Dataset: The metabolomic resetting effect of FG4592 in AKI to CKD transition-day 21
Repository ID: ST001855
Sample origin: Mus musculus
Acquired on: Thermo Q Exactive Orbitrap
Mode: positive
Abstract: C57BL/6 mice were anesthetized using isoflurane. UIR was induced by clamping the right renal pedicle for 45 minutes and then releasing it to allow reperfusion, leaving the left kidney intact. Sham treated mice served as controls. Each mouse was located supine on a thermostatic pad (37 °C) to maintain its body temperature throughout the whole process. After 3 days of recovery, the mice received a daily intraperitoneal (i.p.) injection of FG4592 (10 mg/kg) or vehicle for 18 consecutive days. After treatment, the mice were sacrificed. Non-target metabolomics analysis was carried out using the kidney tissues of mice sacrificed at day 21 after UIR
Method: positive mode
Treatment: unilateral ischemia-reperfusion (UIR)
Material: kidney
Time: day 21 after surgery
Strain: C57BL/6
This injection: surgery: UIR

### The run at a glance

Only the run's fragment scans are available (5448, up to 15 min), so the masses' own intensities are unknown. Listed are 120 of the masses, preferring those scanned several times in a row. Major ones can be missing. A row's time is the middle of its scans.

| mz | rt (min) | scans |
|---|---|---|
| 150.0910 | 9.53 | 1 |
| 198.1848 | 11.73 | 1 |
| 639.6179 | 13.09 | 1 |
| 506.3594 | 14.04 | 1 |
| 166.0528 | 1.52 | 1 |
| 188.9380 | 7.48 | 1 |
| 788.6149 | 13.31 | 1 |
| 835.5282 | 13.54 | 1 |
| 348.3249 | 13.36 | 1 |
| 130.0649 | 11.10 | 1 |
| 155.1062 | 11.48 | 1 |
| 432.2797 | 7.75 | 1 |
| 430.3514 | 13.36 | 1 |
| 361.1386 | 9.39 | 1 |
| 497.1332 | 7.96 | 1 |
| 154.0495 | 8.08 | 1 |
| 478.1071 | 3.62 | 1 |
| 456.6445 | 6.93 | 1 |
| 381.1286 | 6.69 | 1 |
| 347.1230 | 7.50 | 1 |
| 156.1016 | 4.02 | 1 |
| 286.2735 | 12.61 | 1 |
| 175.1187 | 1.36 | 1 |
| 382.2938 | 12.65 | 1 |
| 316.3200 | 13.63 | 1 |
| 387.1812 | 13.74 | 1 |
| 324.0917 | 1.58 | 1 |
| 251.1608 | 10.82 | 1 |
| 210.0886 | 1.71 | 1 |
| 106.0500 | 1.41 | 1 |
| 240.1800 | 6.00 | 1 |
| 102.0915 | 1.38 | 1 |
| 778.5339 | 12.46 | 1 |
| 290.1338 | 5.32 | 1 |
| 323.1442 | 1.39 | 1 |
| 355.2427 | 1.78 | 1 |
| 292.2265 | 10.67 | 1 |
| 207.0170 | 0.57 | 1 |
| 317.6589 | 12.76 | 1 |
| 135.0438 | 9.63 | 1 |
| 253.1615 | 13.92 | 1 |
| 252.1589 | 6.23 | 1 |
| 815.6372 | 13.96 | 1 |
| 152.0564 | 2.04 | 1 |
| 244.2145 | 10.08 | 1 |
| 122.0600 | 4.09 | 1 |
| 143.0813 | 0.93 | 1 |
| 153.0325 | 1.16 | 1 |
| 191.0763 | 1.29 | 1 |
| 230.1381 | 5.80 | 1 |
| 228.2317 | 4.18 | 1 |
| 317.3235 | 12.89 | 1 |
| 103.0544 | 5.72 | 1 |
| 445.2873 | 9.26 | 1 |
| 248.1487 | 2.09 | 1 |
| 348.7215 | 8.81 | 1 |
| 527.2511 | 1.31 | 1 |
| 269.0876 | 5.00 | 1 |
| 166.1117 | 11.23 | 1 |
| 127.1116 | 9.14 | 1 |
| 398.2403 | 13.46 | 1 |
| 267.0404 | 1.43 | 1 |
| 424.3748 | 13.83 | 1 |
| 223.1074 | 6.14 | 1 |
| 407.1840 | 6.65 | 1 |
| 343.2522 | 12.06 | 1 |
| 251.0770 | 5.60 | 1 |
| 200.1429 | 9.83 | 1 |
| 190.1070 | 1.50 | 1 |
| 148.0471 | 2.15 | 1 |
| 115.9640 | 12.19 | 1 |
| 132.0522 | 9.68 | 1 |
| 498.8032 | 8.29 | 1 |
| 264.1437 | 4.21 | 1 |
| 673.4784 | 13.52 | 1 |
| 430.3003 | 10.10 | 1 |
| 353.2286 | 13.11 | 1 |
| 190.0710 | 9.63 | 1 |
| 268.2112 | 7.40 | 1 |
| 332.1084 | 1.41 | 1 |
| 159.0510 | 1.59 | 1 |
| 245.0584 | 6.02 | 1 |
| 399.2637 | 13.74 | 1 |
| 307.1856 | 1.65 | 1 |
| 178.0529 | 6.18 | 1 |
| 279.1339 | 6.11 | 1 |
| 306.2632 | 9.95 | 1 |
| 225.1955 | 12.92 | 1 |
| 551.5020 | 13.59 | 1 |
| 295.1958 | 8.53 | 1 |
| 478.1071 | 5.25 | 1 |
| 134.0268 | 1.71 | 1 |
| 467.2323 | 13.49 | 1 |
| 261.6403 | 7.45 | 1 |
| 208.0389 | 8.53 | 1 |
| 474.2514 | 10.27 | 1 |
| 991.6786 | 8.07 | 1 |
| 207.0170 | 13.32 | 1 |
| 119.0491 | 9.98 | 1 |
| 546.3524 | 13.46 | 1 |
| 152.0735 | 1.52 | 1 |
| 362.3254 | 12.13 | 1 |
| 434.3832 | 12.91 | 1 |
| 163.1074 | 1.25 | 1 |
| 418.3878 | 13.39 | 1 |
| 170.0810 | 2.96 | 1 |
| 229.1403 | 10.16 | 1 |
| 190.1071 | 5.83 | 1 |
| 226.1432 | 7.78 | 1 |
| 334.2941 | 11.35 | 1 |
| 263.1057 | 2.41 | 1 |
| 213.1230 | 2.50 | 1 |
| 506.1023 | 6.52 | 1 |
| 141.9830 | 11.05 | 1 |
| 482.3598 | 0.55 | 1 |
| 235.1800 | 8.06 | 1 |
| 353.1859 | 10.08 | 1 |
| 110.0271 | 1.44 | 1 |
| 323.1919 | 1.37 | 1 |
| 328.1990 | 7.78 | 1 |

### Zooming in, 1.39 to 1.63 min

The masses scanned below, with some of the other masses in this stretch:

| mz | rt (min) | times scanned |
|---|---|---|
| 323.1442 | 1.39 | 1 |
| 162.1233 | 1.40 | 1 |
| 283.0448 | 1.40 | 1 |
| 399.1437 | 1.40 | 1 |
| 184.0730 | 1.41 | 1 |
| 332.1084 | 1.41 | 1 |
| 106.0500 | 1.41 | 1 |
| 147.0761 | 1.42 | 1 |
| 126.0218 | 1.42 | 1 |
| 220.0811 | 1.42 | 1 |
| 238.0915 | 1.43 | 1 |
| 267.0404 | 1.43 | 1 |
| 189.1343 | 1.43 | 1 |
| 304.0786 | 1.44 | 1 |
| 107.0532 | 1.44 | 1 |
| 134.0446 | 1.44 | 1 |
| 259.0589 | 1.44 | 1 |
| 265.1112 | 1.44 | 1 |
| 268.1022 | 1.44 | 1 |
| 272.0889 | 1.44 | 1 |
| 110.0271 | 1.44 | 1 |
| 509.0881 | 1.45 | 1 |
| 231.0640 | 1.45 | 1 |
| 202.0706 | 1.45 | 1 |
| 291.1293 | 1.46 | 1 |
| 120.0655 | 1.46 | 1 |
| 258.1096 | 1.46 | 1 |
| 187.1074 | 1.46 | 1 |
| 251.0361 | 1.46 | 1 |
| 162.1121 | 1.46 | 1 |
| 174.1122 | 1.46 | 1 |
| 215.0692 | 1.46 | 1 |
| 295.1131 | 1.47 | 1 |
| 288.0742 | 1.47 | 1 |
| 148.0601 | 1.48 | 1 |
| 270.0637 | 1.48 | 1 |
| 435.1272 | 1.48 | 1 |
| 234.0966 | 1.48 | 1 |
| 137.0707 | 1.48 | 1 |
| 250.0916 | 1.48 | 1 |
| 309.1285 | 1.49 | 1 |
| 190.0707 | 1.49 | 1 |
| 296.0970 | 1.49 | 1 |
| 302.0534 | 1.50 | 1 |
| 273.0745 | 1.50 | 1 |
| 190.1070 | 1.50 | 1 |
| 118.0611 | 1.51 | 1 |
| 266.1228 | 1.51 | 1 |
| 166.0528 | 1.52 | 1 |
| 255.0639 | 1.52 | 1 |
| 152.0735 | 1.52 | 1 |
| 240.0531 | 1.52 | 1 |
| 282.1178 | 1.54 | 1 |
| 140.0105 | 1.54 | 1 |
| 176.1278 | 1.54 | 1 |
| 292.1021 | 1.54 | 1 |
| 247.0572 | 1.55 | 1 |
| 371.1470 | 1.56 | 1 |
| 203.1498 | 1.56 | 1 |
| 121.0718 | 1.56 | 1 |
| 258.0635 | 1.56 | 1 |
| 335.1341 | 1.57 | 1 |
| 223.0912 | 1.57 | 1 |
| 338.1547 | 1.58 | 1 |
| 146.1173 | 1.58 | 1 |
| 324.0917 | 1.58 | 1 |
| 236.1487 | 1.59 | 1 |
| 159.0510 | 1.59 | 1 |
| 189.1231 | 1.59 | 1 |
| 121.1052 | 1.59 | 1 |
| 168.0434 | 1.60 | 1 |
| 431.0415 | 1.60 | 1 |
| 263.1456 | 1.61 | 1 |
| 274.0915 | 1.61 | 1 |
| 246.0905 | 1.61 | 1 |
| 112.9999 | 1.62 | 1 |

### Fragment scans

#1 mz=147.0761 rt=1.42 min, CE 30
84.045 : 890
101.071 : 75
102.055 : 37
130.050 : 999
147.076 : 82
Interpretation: Assigned ions: 130.050 C5H8NO3+, 102.055 C4H8NO2+, 101.071 C4H9N2O+, 84.045 C4H6NO+. Neutral formula C5H10N2O3 ([M+H]+); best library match Glutamine, SMILES NC(=O)CCC(N)C(=O)O. Class: Organic acids and derivatives > Carboxylic acids and derivatives.

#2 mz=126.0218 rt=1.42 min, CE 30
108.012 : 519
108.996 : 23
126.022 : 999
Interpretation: Peaks explained: 108.996 C2H5O3S+, 108.012 C2H6NO2S+. Taurine, NCCS(=O)(=O)O; C2H7NO3S, [M+H]+. No standard was run. Likely class: Organic sulfonic acids and derivatives.
Candidates for C2H7NO3S [M+H]+, with the chance of each:
- Taurine, NCCS(=O)(=O)O (93%)
- something else (7%)

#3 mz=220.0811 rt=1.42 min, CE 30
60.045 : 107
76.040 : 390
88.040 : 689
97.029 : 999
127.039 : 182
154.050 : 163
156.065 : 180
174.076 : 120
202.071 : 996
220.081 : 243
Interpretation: Composition C8H14NO6+; not identified further. Likely class: Carboxylic acids and derivatives.

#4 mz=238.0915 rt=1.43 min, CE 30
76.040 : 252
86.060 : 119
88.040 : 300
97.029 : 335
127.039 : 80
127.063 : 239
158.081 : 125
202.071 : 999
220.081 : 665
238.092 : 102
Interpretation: Likely formula C8H15NO7 ([M+H]+, ion C8H16NO7+).

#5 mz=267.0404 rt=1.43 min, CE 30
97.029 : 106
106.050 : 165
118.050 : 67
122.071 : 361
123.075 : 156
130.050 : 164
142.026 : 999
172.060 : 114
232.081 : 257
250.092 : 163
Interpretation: Fragments with one fitting formula: 130.050 C5H8NO3+, 122.071 C6H8N3+, 118.050 C4H8NO3+, 106.050 C3H8NO3+, 97.029 C5H5O2+. No formula scored well. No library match.

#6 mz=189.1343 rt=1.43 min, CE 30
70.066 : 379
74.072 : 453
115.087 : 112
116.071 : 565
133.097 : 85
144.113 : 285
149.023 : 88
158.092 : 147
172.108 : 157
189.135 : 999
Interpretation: Fragments: 144.113 C6H14N3O+, 116.071 C5H10NO2+, 70.066 C4H8N+. Likely formula C7H16N4O2 ([M+H]+, ion C7H17N4O2+). Likely class: Carboxylic acids and derivatives.
Candidates for C7H16N4O2 [M+H]+, with the chance of each:
- Targinine, CNC(=N)NCCCC(N)C(=O)O (49%)
- something else (51%)

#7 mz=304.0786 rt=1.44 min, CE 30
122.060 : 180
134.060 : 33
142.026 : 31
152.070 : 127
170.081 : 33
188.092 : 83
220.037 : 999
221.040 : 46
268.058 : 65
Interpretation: Likely formula C10H19NO7 ([M+K]+, ion C10H19KNO7+). Likely class: Carboxylic acids and derivatives. This ion alone may not settle the call.

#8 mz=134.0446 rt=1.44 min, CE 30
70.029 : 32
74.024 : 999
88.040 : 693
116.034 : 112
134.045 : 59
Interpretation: Composition C4H8NO4+; not identified further. Likely class: Carboxylic acids and derivatives.

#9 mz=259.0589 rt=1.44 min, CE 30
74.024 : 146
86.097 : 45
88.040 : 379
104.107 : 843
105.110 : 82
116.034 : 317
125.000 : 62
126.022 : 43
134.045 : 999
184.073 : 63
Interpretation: Formula only (level 4): ion C6H15N2O7S+; adduct uncertain.

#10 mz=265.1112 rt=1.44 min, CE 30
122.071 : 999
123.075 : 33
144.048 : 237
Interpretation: Assigned ions: 144.048 C6H10NOS+, 122.071 C6H8N3+. Composition C12H17N4OS+; not identified further. Likely class: Diazines.

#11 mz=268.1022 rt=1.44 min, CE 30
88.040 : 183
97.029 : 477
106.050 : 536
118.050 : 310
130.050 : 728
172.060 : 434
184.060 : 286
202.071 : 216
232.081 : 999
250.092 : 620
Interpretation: Likely formula C9H17NO8 ([M+H]+, ion C9H18NO8+).
Candidates for C9H17NO8 [M+H]+, with the chance of each:
- N-(1-Deoxy-1-fructosyl)serine, O=C(O)C(CO)NCC1(O)OC(CO)C(O)C1O (11%)
- something else (89%)

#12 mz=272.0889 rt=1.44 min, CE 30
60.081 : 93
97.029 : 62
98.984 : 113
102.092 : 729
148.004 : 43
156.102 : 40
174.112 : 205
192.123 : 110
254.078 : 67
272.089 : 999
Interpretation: Composition C8H19NO7P+; not identified further.
Candidates for C8H19NO7P [M]+, with the chance of each:
- C[N+](C)(C)CC(O)C(=O)C(O)COP(=O)(O)O (in silico) (21%)
- something else (79%)

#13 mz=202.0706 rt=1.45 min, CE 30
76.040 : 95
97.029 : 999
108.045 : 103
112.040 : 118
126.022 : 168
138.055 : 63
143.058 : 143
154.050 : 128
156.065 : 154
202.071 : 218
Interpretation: Comes out with scan 4, and together they fit one molecule, C8H15NO7, as [M+H]+ there and [M+H-2H2O]+ here. So this ion is probably C8H12NO5+.

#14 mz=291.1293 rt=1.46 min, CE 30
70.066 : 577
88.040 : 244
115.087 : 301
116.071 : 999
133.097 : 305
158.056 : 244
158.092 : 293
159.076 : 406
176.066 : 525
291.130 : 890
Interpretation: Neutral formula C10H18N4O6 ([M+H]+); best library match Argininosuccinic acid, SMILES N=C(NCCCC(N)C(=O)O)NC(CC(=O)O)C(=O)O. A positional isomer or stereoisomer could give the same spectrum. Class: Organic acids and derivatives > Carboxylic acids and derivatives.

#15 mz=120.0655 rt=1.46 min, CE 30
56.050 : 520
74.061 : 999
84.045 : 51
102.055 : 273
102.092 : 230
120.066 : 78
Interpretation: Fragment formulas: 102.055 C4H8NO2+, 84.045 C4H6NO+, 74.061 C3H8NO+, 56.050 C3H6N+. Likely formula C4H9NO3 ([M+H]+, ion C4H10NO3+). Likely class: Carboxylic acids and derivatives.
Candidates for C4H9NO3 [M+H]+, with the chance of each:
- threonine, CC(O)C(N)C(=O)O (16%)
- something else (84%)

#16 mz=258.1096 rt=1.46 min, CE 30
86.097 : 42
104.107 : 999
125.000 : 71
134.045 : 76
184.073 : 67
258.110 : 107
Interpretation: C8H20NO6P, seen as [M+H]+. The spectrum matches Glycero-3-phosphocholine, C[N+](C)(C)CCOP(=O)([O-])OCC(O)CO (MSI level 2). Stereochemistry is not determined. Class: Glycerophospholipids.

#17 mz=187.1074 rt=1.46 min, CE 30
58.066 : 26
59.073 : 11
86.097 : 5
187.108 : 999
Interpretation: Likely formula C8H14N2O3 ([M+H]+, ion C8H15N2O3+).

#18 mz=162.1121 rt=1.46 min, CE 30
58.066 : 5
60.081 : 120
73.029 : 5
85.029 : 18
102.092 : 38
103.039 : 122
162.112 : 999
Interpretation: Assigned ions: 103.039 C4H7O3+, 102.092 C5H12NO+, 85.029 C4H5O2+, 60.081 C3H10N+. Composition C7H16NO3+; not identified further.

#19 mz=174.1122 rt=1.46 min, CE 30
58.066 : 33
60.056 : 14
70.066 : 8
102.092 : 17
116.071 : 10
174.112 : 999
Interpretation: Composition C8H16NO3+; not identified further.

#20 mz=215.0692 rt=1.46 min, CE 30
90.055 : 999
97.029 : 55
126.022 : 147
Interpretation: Fragments: 126.022 C2H8NO3S+, 97.029 C5H5O2+, 90.055 C3H8NO2+. Best ion formula, uncertain: C5H15N2O5S+.

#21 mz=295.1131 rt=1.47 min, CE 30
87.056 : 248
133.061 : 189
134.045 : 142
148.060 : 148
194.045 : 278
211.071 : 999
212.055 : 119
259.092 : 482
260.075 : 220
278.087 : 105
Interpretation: Likely formula C10H18N2O8 ([M+H]+, ion C10H19N2O8+). Likely class: Carboxylic acids and derivatives.
Candidates for C10H18N2O8 [M+H]+, with the chance of each:
- Fructose-asparagine, NC(=O)CC(NCC(=O)C(O)C(O)C(O)CO)C(=O)O (31%)
- NC(=O)CC(NCC1(O)OCC(O)C(O)C1O)C(=O)O (4%)
- NC(=O)CC(NC(C=O)C(O)C(O)C(O)CO)C(=O)O (in silico) (4%)
- something else (61%)

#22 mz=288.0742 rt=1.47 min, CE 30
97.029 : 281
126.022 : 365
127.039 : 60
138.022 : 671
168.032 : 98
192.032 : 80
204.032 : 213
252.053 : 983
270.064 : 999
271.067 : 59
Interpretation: Assigned ions: 270.064 C8H16NO7S+, 252.053 C8H14NO6S+, 138.022 C3H8NO3S+, 126.022 C2H8NO3S+. Level 3: related to the [M+H]+ ion of a known compound, O=S(=O)(O)CCNCC(O)C(O)C(O)CO, with +CO (+27.9949 Da). Likely C8H17NO8S, observed as [M+H]+. The formula is firmer than the structure.

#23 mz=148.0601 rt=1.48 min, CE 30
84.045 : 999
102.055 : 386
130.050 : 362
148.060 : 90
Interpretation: Neutral formula C5H9NO4 ([M+H]+); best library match glutamic acid, SMILES NC(CCC(=O)O)C(=O)O. Compound class: Organic acids and derivatives > Carboxylic acids and derivatives.

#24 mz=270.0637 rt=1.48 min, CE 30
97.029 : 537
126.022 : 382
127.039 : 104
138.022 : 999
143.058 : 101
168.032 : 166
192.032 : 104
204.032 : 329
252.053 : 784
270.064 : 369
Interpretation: Comes out with scan 22, and together they fit one molecule, C8H17NO8S, as [M+H]+ there and [M+H-H2O]+ here. So this ion is probably C8H16NO7S+.

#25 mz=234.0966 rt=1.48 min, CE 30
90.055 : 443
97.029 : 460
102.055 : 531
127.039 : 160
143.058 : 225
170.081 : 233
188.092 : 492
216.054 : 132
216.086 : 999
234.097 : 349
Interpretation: Composition C9H16NO6+; not identified further. Likely class: Carboxylic acids and derivatives.

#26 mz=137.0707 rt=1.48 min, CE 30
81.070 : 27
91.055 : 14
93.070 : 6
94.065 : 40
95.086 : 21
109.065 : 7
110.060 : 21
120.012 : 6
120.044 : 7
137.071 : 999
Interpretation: Assigned product ions: 94.065 C6H8N+, 81.070 C6H9+. Composition C7H9N2O+; not identified further.

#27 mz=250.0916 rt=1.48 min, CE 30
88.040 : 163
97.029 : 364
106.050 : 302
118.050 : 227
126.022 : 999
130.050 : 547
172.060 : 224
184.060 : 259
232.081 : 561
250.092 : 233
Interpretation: Losses from the precursor: H2O to 232.081, C5H8O4 to 118.050, C6H10O5 to 88.040. Composition C9H16NO7+; not identified further.
Candidates for C9H17NO8 [M+H-H2O]+, with the chance of each:
- N-(1-Deoxy-1-fructosyl)serine, O=C(O)C(CO)NCC1(O)OC(CO)C(O)C1O (6%)
- O=C(O)C(CO)NCC(=O)C(O)C(O)C(O)CO (5%)
- O=C(O)C(CO)NCC1(O)OCC(O)C(O)C1O (5%)
- O=CC(NC(CO)C(=O)O)C(O)C(O)C(O)CO (in silico) (3%)
- something else (81%)

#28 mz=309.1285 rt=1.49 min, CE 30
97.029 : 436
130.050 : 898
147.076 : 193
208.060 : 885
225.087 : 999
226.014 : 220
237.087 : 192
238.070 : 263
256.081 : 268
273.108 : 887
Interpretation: Likely formula C11H20N2O8 ([M+H]+, ion C11H21N2O8+). Likely class: Carboxylic acids and derivatives.
Candidates for C11H20N2O8 [M+H]+, with the chance of each:
- NC(=O)CCC(NCC(=O)C(O)C(O)C(O)CO)C(=O)O (45%)
- NC(=O)CCC(NC(C=O)C(O)C(O)C(O)CO)C(=O)O (in silico) (3%)
- something else (52%)

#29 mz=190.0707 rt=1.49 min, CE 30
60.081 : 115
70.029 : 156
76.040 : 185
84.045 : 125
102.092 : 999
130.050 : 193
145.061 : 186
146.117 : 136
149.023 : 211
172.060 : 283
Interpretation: Fragments: 172.060 C7H10NO4+, 102.092 C5H12NO+. Likely formula C7H11NO5 ([M+H]+, ion C7H12NO5+).
Candidates for C7H11NO5 [M+H]+, with the chance of each:
- N-acetyl-dl-glutamic acid, CC(=O)NC(CCC(=O)O)C(=O)O (14%)
- something else (86%)

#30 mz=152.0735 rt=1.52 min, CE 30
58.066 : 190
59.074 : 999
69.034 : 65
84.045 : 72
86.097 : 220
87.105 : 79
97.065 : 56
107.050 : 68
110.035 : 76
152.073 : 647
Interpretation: Fragments with one fitting formula: 86.097 C5H12N+. Often a marker: 86.097 (leucine or isoleucine immonium); isomers are possible. No formula scored well. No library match.

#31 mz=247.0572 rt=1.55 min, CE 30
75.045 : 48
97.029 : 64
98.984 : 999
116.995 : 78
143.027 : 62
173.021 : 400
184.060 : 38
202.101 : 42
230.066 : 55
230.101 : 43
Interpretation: Fragments with one fitting formula: 97.029 C5H5O2+. Ranked ion formulas (unconfirmed): C6H16O8P+, score 0.74. If right, neutral C6H15O8P, [M+H]+. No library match.

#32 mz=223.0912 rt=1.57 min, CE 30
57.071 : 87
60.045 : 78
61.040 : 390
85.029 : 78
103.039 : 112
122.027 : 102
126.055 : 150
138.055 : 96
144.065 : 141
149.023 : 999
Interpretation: Best ion formula, uncertain: C7H15N2O6+. The call may need more than this one scan. Much of the strong signal is not assigned to this ion.

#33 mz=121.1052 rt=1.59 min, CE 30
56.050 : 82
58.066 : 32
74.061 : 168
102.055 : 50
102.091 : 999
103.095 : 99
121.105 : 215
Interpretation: Composition C5H14NO2+; not identified further. What was isolated is the M+1 isotope of that ion. The spectrum may be mixed.

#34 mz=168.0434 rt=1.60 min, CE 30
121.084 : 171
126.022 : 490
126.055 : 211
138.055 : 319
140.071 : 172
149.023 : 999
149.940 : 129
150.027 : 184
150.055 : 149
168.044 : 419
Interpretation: Best ion formula, uncertain: C3H10N3O3S+. The call may need more than this one scan. The spectrum may be mixed.

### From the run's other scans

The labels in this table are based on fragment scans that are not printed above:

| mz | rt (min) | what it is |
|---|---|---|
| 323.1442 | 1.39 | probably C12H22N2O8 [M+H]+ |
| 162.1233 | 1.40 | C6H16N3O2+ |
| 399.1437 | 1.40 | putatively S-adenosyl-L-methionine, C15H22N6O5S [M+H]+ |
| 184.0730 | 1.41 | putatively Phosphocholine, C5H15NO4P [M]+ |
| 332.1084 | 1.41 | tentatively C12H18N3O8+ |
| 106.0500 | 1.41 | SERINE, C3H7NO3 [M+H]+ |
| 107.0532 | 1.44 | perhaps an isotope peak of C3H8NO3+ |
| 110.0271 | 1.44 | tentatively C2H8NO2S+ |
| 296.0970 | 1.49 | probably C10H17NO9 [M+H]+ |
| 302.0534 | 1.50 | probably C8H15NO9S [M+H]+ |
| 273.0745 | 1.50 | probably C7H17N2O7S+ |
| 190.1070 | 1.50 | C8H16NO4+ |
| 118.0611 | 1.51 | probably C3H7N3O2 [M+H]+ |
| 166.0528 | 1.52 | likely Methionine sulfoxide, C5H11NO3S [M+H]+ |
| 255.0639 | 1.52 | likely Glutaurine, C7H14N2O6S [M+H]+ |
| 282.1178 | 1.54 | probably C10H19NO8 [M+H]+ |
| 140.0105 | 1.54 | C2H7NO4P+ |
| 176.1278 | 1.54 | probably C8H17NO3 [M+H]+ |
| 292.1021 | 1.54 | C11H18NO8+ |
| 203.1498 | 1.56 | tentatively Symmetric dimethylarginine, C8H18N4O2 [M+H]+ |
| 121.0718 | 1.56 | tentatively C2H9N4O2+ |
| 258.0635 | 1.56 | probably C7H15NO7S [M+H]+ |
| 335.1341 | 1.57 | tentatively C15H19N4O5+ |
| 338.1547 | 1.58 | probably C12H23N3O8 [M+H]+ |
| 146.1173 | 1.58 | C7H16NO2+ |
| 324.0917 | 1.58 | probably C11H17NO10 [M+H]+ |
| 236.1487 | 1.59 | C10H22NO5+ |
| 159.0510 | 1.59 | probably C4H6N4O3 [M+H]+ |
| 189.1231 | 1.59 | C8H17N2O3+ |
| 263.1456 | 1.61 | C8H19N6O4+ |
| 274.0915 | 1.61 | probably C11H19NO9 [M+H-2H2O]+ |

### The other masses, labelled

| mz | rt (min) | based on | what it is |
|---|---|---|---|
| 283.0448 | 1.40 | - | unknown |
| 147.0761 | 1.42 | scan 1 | putatively Glutamine, C5H10N2O3 [M+H]+ |
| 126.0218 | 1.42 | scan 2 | Taurine, C2H7NO3S [M+H]+ |
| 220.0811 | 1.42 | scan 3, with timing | probably [M+H-H2O]+ of the molecule that gives 238.0915 (C8H15NO7) |
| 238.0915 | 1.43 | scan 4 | probably C8H15NO7 [M+H]+ |
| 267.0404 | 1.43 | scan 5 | unknown |
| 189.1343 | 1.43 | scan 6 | probably C7H16N4O2 [M+H]+ |
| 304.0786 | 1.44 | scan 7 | probably C10H19NO7 [M+K]+ |
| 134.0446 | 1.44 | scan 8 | C4H8NO4+ |
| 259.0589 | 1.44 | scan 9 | C6H15N2O7S+ |
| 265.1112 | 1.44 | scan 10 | C12H17N4OS+ |
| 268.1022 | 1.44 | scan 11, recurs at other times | probably C9H17NO8 [M+H]+ (perhaps background, or a peak's tail) |
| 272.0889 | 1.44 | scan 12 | C8H19NO7P+ |
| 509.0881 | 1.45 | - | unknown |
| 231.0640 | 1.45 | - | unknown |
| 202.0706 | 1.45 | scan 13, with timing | probably [M+H-2H2O]+ of the molecule that gives 238.0915 (C8H15NO7) |
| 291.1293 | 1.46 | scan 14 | putatively Argininosuccinic acid, C10H18N4O6 [M+H]+ |
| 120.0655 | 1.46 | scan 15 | probably C4H9NO3 [M+H]+ |
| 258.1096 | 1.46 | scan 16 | putatively Glycero-3-phosphocholine, C8H20NO6P [M+H]+ |
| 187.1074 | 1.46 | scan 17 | probably C8H14N2O3 [M+H]+ |
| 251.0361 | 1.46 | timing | probably [2M+H]+ of the molecule that gives 126.0218 (Taurine) |
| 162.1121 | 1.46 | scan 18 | C7H16NO3+ |
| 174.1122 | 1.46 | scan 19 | C8H16NO3+ |
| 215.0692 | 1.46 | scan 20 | tentatively C5H15N2O5S+ |
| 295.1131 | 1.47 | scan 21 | probably C10H18N2O8 [M+H]+ |
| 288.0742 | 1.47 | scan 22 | probably C8H17NO8S [M+H]+ |
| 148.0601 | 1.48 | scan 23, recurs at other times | putatively glutamic acid, C5H9NO4 [M+H]+ (perhaps background, or a peak's tail) |
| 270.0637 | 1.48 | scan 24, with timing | probably [M+H-H2O]+ of the molecule that gives 288.0742 (C8H17NO8S) |
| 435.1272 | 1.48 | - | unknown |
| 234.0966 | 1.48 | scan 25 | C9H16NO6+ |
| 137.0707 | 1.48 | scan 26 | C7H9N2O+ |
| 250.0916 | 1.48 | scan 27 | C9H16NO7+ |
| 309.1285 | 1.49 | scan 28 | probably C11H20N2O8 [M+H]+ |
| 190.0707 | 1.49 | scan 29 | probably C7H11NO5 [M+H]+ |
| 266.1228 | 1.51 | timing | probably [M+H]+ of the molecule that gives 304.0786 (C10H19NO7) |
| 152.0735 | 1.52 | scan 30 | unknown |
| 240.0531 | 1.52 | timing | probably [M+H-H2O]+ of the molecule that gives 258.0635 (C7H15NO7S) |
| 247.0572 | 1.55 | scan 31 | unknown |
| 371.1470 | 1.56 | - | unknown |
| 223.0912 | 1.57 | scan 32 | tentatively C7H15N2O6+ (the spectrum may be mixed) |
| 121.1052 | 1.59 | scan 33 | perhaps an isotope peak of C5H14NO2+ |
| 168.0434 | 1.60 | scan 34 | tentatively C3H10N3O3S+ (the spectrum may be mixed) |
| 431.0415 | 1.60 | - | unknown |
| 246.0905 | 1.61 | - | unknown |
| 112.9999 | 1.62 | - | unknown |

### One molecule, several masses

- At 1.42 min, 2 masses probably come from one molecule, Taurine (C2H7NO3S): 126.0218 [M+H]+ and 251.0361 [2M+H]+.
- At 1.43 min, 3 masses probably come from one molecule, C8H15NO7: 238.0915 [M+H]+, 220.0811 [M+H-H2O]+ and 202.0706 [M+H-2H2O]+.
- At 1.44 min, 2 masses probably come from one molecule, C10H19NO7: 304.0786 [M+K]+ and 266.1228 [M+H]+.
- At 1.47 min, 2 masses probably come from one molecule, C8H17NO8S: 288.0742 [M+H]+ and 270.0637 [M+H-H2O]+.
- At 1.56 min, 2 masses probably come from one molecule, C7H15NO7S: 258.0635 [M+H]+ and 240.0531 [M+H-H2O]+.